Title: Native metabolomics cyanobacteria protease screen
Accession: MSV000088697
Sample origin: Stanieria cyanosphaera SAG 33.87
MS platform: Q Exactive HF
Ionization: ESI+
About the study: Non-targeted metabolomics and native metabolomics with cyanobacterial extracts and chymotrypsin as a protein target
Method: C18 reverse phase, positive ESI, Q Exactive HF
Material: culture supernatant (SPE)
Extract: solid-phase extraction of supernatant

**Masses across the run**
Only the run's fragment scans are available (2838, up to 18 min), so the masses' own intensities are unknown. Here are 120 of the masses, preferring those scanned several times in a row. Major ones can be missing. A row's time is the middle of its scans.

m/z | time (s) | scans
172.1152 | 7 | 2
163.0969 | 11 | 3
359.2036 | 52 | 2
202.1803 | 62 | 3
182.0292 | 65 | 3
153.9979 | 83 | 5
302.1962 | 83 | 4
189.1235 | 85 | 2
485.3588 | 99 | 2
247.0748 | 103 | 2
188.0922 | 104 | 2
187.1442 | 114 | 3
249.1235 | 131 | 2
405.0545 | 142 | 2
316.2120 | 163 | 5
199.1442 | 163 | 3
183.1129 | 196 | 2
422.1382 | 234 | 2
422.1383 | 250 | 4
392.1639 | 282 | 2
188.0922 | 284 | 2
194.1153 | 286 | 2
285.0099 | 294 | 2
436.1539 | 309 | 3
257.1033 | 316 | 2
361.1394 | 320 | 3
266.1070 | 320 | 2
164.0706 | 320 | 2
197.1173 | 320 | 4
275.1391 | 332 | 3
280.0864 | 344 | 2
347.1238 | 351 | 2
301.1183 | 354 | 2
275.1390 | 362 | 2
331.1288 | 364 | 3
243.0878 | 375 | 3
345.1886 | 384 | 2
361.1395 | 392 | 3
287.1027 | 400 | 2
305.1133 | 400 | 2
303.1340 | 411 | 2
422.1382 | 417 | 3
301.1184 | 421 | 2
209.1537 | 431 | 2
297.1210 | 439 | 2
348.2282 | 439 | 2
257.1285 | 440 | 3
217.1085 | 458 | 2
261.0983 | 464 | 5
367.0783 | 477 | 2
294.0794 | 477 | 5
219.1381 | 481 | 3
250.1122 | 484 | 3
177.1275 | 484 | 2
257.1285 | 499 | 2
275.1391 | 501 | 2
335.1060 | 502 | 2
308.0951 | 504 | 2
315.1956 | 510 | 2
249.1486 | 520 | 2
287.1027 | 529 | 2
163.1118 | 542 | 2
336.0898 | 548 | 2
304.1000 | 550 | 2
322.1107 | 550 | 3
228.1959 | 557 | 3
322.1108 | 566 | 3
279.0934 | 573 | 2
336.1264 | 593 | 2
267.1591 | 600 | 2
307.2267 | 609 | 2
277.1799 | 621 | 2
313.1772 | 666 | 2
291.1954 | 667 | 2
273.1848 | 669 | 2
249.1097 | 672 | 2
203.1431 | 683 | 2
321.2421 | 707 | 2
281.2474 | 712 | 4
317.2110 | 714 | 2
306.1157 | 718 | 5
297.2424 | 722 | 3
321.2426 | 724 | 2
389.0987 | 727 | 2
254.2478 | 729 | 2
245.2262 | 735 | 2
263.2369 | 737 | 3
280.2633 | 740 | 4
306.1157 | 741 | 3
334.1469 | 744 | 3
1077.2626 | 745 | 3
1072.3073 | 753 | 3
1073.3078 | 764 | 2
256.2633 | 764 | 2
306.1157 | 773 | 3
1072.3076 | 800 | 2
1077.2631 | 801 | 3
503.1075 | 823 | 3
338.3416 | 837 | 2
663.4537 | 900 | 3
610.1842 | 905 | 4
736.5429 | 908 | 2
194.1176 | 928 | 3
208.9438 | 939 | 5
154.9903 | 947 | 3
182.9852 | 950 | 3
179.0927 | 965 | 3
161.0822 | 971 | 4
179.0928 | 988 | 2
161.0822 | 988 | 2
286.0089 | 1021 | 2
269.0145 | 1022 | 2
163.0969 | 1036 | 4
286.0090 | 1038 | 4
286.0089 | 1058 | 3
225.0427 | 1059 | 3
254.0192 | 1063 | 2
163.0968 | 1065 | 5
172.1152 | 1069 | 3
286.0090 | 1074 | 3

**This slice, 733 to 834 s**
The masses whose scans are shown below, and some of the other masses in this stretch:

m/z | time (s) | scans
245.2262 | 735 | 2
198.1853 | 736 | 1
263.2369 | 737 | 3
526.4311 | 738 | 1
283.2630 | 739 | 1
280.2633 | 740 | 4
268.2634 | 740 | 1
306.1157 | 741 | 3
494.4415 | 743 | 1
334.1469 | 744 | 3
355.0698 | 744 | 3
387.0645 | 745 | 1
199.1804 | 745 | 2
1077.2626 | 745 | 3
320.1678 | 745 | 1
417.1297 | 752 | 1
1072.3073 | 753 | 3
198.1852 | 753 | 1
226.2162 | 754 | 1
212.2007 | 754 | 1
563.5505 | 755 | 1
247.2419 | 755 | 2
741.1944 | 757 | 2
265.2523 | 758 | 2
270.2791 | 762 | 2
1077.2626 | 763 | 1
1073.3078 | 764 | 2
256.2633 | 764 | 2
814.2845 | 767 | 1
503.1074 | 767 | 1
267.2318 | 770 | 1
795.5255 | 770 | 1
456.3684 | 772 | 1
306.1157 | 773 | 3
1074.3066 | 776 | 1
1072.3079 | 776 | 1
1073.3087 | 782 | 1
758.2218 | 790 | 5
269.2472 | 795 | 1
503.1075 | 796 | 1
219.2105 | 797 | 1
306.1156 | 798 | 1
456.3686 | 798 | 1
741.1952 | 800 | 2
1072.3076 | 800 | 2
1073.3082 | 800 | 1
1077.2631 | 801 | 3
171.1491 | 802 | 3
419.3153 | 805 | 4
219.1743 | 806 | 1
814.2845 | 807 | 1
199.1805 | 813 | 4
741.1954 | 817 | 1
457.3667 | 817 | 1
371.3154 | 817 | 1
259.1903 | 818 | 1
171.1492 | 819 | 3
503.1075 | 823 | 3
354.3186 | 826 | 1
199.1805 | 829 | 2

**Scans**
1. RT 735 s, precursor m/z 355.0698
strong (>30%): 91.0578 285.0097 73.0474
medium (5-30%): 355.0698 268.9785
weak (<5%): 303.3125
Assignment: Reads as siloxane background ion.

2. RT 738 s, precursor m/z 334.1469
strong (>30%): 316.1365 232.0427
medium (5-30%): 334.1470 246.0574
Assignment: Likely formula C18H23NO3S ([M+H]+, ion C18H24NO3S+).
Annotated peaks: m/z 232.0427 C12H10NO2S+; m/z 316.1365 C18H22NO2S+ loss of H2O; m/z 334.1470 C18H24NO3S+ (precursor)

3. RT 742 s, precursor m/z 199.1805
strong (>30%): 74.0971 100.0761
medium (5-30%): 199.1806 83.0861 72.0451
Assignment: Likely formula C11H22N2O ([M+H]+, ion C11H23N2O+). Class: Organic carbonic acids and derivatives.
Structure candidates for C11H22N2O [M+H]+, most likely first: 20% 3-cyclohexyl-1,1-diethylurea, CCN(CC)C(=O)NC1CCCCC1; 80% something else
Annotated peaks: m/z 72.0451 C3H6NO+; m/z 74.0971 C4H12N+; m/z 83.0861 C6H11+; m/z 100.0761 C5H10NO+ loss of C6H13N; m/z 199.1806 C11H23N2O+ (precursor)

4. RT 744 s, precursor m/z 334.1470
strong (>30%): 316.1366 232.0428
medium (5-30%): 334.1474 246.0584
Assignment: Likely formula C18H23NO3S ([M+H]+, ion C18H24NO3S+).
Annotated peaks: m/z 232.0428 C12H10NO2S+; m/z 246.0584 C13H12NO2S+ loss of C5H12O; m/z 316.1366 C18H22NO2S+ loss of H2O; m/z 334.1474 C18H24NO3S+ (precursor)

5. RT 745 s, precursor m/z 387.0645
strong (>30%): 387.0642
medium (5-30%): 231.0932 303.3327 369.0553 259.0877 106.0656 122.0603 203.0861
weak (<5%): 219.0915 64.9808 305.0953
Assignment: Likely Cc1ccc(N=Nc2c(O)c(C(=O)O)cc3ccccc23)c(S(=O)(=O)O)c1 (C18H14N2O6S, [M+H]+).
Structure candidates for C18H14N2O6S [M+H]+, most likely first: 82% Cc1ccc(N=Nc2c(O)c(C(=O)O)cc3ccccc23)c(S(=O)(=O)O)c1; 18% something else
Annotated peaks: m/z 106.0656 C7H8N+; m/z 122.0603 C7H8NO+; m/z 219.0915 C15H11N2+; m/z 231.0932 C16H11N2+; m/z 259.0877 C17H11N2O+; m/z 369.0553 C18H13N2O5S+ loss of H2O; m/z 387.0642 C18H15N2O6S+ (precursor)

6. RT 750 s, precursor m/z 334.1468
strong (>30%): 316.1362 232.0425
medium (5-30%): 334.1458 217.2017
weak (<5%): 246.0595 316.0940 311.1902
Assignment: Likely formula C18H23NO3S ([M+H]+, ion C18H24NO3S+).

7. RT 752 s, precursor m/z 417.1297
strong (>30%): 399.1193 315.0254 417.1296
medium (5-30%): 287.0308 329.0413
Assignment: Losses from the precursor: H2O to 399.1193. Ranked ion formulas (unconfirmed): C20H21N2O8+ 0.86. If right, neutral C20H20N2O8, [M+H]+. Under C20H21N2O8+: assigned product ions: 399.1193 C20H19N2O7+, 329.0413 C15H9N2O7+, 287.0308 C13H7N2O6+. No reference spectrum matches.

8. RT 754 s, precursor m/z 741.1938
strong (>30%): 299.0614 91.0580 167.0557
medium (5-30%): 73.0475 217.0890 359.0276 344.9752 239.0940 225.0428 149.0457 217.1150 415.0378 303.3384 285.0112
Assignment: Reads as siloxane background ion.

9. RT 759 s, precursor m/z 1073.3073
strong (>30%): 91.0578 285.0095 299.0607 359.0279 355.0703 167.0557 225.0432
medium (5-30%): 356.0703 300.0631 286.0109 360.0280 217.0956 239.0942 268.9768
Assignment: Reads as siloxane background ion.

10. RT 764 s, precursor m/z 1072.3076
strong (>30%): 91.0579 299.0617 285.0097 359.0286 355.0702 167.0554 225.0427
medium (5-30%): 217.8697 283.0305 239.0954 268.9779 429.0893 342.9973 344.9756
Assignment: Reads as siloxane background ion.

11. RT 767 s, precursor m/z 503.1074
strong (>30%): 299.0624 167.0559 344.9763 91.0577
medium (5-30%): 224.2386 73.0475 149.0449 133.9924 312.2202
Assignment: Reads as siloxane background ion.

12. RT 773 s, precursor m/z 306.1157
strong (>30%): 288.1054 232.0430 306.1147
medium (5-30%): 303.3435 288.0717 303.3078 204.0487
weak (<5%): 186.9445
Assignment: Likely formula C16H19NO3S ([M+H]+, ion C16H20NO3S+).
Annotated peaks: m/z 204.0487 C11H10NOS+; m/z 232.0430 C12H10NO2S+ loss of C4H10O; m/z 288.1054 C16H18NO2S+ loss of H2O; m/z 306.1147 C16H20NO3S+ (precursor)

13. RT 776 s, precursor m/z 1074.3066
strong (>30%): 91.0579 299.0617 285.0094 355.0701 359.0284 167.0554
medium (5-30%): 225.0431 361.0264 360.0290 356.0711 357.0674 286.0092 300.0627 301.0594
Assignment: Reads as siloxane background ion.

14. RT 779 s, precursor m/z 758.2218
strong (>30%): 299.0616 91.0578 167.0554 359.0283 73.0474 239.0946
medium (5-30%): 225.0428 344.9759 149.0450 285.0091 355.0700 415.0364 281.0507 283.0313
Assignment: Reads as siloxane background ion.

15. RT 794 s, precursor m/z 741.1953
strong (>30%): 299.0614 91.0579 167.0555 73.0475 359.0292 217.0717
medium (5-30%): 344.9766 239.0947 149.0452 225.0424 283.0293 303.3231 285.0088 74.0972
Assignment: Reads as siloxane background ion.

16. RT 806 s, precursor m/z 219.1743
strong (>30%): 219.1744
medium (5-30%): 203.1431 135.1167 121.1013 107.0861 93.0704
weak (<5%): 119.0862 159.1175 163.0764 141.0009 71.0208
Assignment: Ion formula C15H23O+; adduct and structure open.
Annotated peaks: m/z 93.0704 C7H9+; m/z 107.0861 C8H11+; m/z 119.0862 C9H11+; m/z 121.1013 C9H13+ loss of C6H10O; m/z 135.1167 C10H15+ loss of C5H8O; m/z 159.1175 C12H15+ loss of C3H8O; m/z 203.1431 C14H19O+ loss of CH4; m/z 219.1744 C15H23O+ (precursor)

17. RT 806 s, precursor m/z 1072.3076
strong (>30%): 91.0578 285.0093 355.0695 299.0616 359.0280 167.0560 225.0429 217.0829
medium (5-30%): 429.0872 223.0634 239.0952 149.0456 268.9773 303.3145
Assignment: Reads as siloxane background ion.

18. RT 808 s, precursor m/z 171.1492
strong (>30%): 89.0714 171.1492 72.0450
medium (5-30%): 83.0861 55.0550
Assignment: Likely formula C9H18N2O ([M+H]+, ion C9H19N2O+).
Structure candidates for C9H18N2O [M+H]+, most likely first: 28% 3-Cyclohexyl-1,1-dimethylurea, CN(C)C(=O)NC1CCCCC1; 72% something else
Annotated peaks: m/z 55.0550 C4H7+; m/z 72.0450 C3H6NO+ loss of C6H13N; m/z 83.0861 C6H11+ loss of C3H8N2O; m/z 89.0714 C3H9N2O+ loss of C6H10; m/z 171.1492 C9H19N2O+ (precursor)

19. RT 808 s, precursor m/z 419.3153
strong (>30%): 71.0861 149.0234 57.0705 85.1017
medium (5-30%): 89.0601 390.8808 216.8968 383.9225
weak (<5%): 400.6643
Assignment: Level 4: C26H42O4 | [M+H]+.
Annotated peaks: m/z 57.0705 C4H9+; m/z 71.0861 C5H11+; m/z 85.1017 C6H13+; m/z 149.0234 C8H5O3+

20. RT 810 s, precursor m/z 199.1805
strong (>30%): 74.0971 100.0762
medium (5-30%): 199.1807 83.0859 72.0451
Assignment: Likely formula C11H22N2O ([M+H]+, ion C11H23N2O+).
Structure candidates for C11H22N2O [M+H]+, most likely first: 20% 3-cyclohexyl-1,1-diethylurea, CCN(CC)C(=O)NC1CCCCC1; 80% something else
Annotated peaks: m/z 72.0451 C3H6NO+; m/z 74.0971 C4H12N+; m/z 83.0859 C6H11+; m/z 100.0762 C5H10NO+ loss of C6H13N; m/z 199.1807 C11H23N2O+ (precursor)

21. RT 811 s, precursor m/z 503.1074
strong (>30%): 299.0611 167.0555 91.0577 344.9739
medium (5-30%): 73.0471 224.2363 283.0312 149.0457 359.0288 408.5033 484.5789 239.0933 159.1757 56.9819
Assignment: Reads as siloxane background ion.

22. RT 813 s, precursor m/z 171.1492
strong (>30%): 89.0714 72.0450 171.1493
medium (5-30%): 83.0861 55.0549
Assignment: Likely formula C9H18N2O ([M+H]+, ion C9H19N2O+).
Structure candidates for C9H18N2O [M+H]+, most likely first: 28% 3-Cyclohexyl-1,1-dimethylurea, CN(C)C(=O)NC1CCCCC1; 72% something else
Annotated peaks: m/z 55.0549 C4H7+; m/z 72.0450 C3H6NO+ loss of C6H13N; m/z 83.0861 C6H11+ loss of C3H8N2O; m/z 89.0714 C3H9N2O+ loss of C6H10; m/z 171.1493 C9H19N2O+ (precursor)

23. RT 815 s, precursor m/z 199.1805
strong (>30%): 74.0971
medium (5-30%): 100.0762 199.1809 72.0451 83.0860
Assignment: Likely formula C11H22N2O ([M+H]+, ion C11H23N2O+).
Structure candidates for C11H22N2O [M+H]+, most likely first: 20% 3-cyclohexyl-1,1-diethylurea, CCN(CC)C(=O)NC1CCCCC1; 80% something else
Annotated peaks: m/z 72.0451 C3H6NO+; m/z 74.0971 C4H12N+; m/z 83.0860 C6H11+; m/z 100.0762 C5H10NO+ loss of C6H13N; m/z 199.1809 C11H23N2O+ (precursor)

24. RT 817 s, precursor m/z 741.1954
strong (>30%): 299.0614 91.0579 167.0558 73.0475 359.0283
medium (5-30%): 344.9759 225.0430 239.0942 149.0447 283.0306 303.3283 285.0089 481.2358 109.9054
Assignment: Reads as siloxane background ion.

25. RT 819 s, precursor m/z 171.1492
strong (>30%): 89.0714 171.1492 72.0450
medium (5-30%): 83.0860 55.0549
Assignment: Likely formula C9H18N2O ([M+H]+, ion C9H19N2O+).
Structure candidates for C9H18N2O [M+H]+, most likely first: 28% 3-Cyclohexyl-1,1-dimethylurea, CN(C)C(=O)NC1CCCCC1; 72% something else
Annotated peaks: m/z 55.0549 C4H7+; m/z 72.0450 C3H6NO+ loss of C6H13N; m/z 83.0860 C6H11+ loss of C3H8N2O; m/z 89.0714 C3H9N2O+ loss of C6H10; m/z 171.1492 C9H19N2O+ (precursor)

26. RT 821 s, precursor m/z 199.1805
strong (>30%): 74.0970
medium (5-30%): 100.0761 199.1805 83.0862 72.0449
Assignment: Likely formula C11H22N2O ([M+H]+, ion C11H23N2O+). Class: Organic carbonic acids and derivatives.
Structure candidates for C11H22N2O [M+H]+, most likely first: 20% 3-cyclohexyl-1,1-diethylurea, CCN(CC)C(=O)NC1CCCCC1; 80% something else
Annotated peaks: m/z 72.0449 C3H6NO+; m/z 74.0970 C4H12N+; m/z 83.0862 C6H11+; m/z 100.0761 C5H10NO+ loss of C6H13N; m/z 199.1805 C11H23N2O+ (precursor)

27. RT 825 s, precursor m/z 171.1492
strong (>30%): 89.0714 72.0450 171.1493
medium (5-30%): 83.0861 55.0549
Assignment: Likely formula C9H18N2O ([M+H]+, ion C9H19N2O+).
Structure candidates for C9H18N2O [M+H]+, most likely first: 28% 3-Cyclohexyl-1,1-dimethylurea, CN(C)C(=O)NC1CCCCC1; 72% something else
Annotated peaks: m/z 55.0549 C4H7+; m/z 72.0450 C3H6NO+ loss of C6H13N; m/z 83.0861 C6H11+ loss of C3H8N2O; m/z 89.0714 C3H9N2O+ loss of C6H10; m/z 171.1493 C9H19N2O+ (precursor)

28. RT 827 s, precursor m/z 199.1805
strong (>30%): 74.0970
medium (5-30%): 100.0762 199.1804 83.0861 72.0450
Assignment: Likely formula C11H22N2O ([M+H]+, ion C11H23N2O+).
Structure candidates for C11H22N2O [M+H]+, most likely first: 20% 3-cyclohexyl-1,1-diethylurea, CCN(CC)C(=O)NC1CCCCC1; 80% something else
Annotated peaks: m/z 72.0450 C3H6NO+; m/z 74.0970 C4H12N+; m/z 83.0861 C6H11+; m/z 100.0762 C5H10NO+ loss of C6H13N; m/z 199.1804 C11H23N2O+ (precursor)

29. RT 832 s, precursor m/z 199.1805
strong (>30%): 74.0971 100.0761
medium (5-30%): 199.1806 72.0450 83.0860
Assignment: Likely formula C11H22N2O ([M+H]+, ion C11H23N2O+).
Structure candidates for C11H22N2O [M+H]+, most likely first: 20% 3-cyclohexyl-1,1-diethylurea, CCN(CC)C(=O)NC1CCCCC1; 80% something else
Annotated peaks: m/z 72.0450 C3H6NO+; m/z 74.0971 C4H12N+; m/z 83.0860 C6H11+; m/z 100.0761 C5H10NO+ loss of C6H13N; m/z 199.1806 C11H23N2O+ (precursor)

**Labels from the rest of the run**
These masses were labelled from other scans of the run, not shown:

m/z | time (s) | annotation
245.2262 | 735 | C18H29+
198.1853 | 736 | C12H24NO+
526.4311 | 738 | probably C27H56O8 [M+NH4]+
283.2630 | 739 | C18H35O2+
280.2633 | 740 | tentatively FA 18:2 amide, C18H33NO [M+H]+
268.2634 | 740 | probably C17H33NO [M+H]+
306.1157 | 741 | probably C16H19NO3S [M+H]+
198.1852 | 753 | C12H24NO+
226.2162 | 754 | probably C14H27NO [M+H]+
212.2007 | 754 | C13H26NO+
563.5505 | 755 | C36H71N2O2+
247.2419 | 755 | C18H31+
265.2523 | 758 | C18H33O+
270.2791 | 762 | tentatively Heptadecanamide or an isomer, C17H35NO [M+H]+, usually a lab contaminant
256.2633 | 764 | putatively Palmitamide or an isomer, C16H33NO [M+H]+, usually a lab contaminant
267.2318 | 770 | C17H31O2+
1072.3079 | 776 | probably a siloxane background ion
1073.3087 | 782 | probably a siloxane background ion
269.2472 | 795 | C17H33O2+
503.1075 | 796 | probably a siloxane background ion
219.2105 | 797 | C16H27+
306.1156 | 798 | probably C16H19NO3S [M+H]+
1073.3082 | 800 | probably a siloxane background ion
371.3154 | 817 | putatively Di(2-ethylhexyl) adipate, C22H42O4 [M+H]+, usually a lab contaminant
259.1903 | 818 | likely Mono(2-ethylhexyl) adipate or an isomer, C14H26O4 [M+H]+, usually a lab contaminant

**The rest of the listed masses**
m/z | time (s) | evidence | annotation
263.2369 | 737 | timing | probably [M+H-NH3]+ of the molecule that gives 280.2633 (tentatively FA 18:2 amide)
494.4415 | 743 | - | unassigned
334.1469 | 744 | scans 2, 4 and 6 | probably C18H23NO3S [M+H]+
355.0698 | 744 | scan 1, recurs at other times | probably a siloxane background ion (perhaps background, or a peak's tail)
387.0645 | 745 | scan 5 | likely Cc1ccc(N=Nc2c(O)c(C(=O)O)cc3ccccc23)c(S(=O)(=O)O)c1, C18H14N2O6S [M+H]+
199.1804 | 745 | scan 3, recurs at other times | probably C11H22N2O [M+H]+ (perhaps background, or a peak's tail)
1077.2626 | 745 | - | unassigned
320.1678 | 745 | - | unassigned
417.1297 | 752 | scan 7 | unassigned
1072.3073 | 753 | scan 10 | probably a siloxane background ion
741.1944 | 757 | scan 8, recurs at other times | probably a siloxane background ion (perhaps background, or a peak's tail)
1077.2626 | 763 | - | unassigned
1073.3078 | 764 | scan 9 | probably a siloxane background ion
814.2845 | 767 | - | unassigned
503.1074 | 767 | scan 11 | probably a siloxane background ion
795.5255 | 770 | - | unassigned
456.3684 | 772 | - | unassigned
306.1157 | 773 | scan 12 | probably C16H19NO3S [M+H]+
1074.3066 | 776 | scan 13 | probably a siloxane background ion
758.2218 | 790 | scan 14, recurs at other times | probably a siloxane background ion (perhaps background, or a peak's tail)
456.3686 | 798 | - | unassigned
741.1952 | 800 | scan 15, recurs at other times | probably a siloxane background ion (perhaps background, or a peak's tail)
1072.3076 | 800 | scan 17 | probably a siloxane background ion
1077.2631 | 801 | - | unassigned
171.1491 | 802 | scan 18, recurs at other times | probably C9H18N2O [M+H]+ (perhaps background, or a peak's tail)
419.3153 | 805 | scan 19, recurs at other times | probably C26H42O4 [M+H]+ (perhaps background, or a peak's tail)
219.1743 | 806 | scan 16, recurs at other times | C15H23O+ (perhaps background, or a peak's tail)
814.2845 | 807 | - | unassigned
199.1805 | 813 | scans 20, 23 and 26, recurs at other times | probably C11H22N2O [M+H]+ (perhaps background, or a peak's tail)
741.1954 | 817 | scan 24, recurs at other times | probably a siloxane background ion (perhaps background, or a peak's tail)
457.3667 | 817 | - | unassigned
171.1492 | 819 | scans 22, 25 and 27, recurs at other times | probably C9H18N2O [M+H]+ (perhaps background, or a peak's tail)
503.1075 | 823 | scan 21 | probably a siloxane background ion
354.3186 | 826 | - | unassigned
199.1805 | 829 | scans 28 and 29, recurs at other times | probably C11H22N2O [M+H]+ (perhaps background, or a peak's tail)

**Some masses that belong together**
- At 740 s, 2 masses probably come from one molecule, tentatively FA 18:2 amide (C18H33NO): 280.2633 [M+H]+ and 263.2369 [M+H-NH3]+.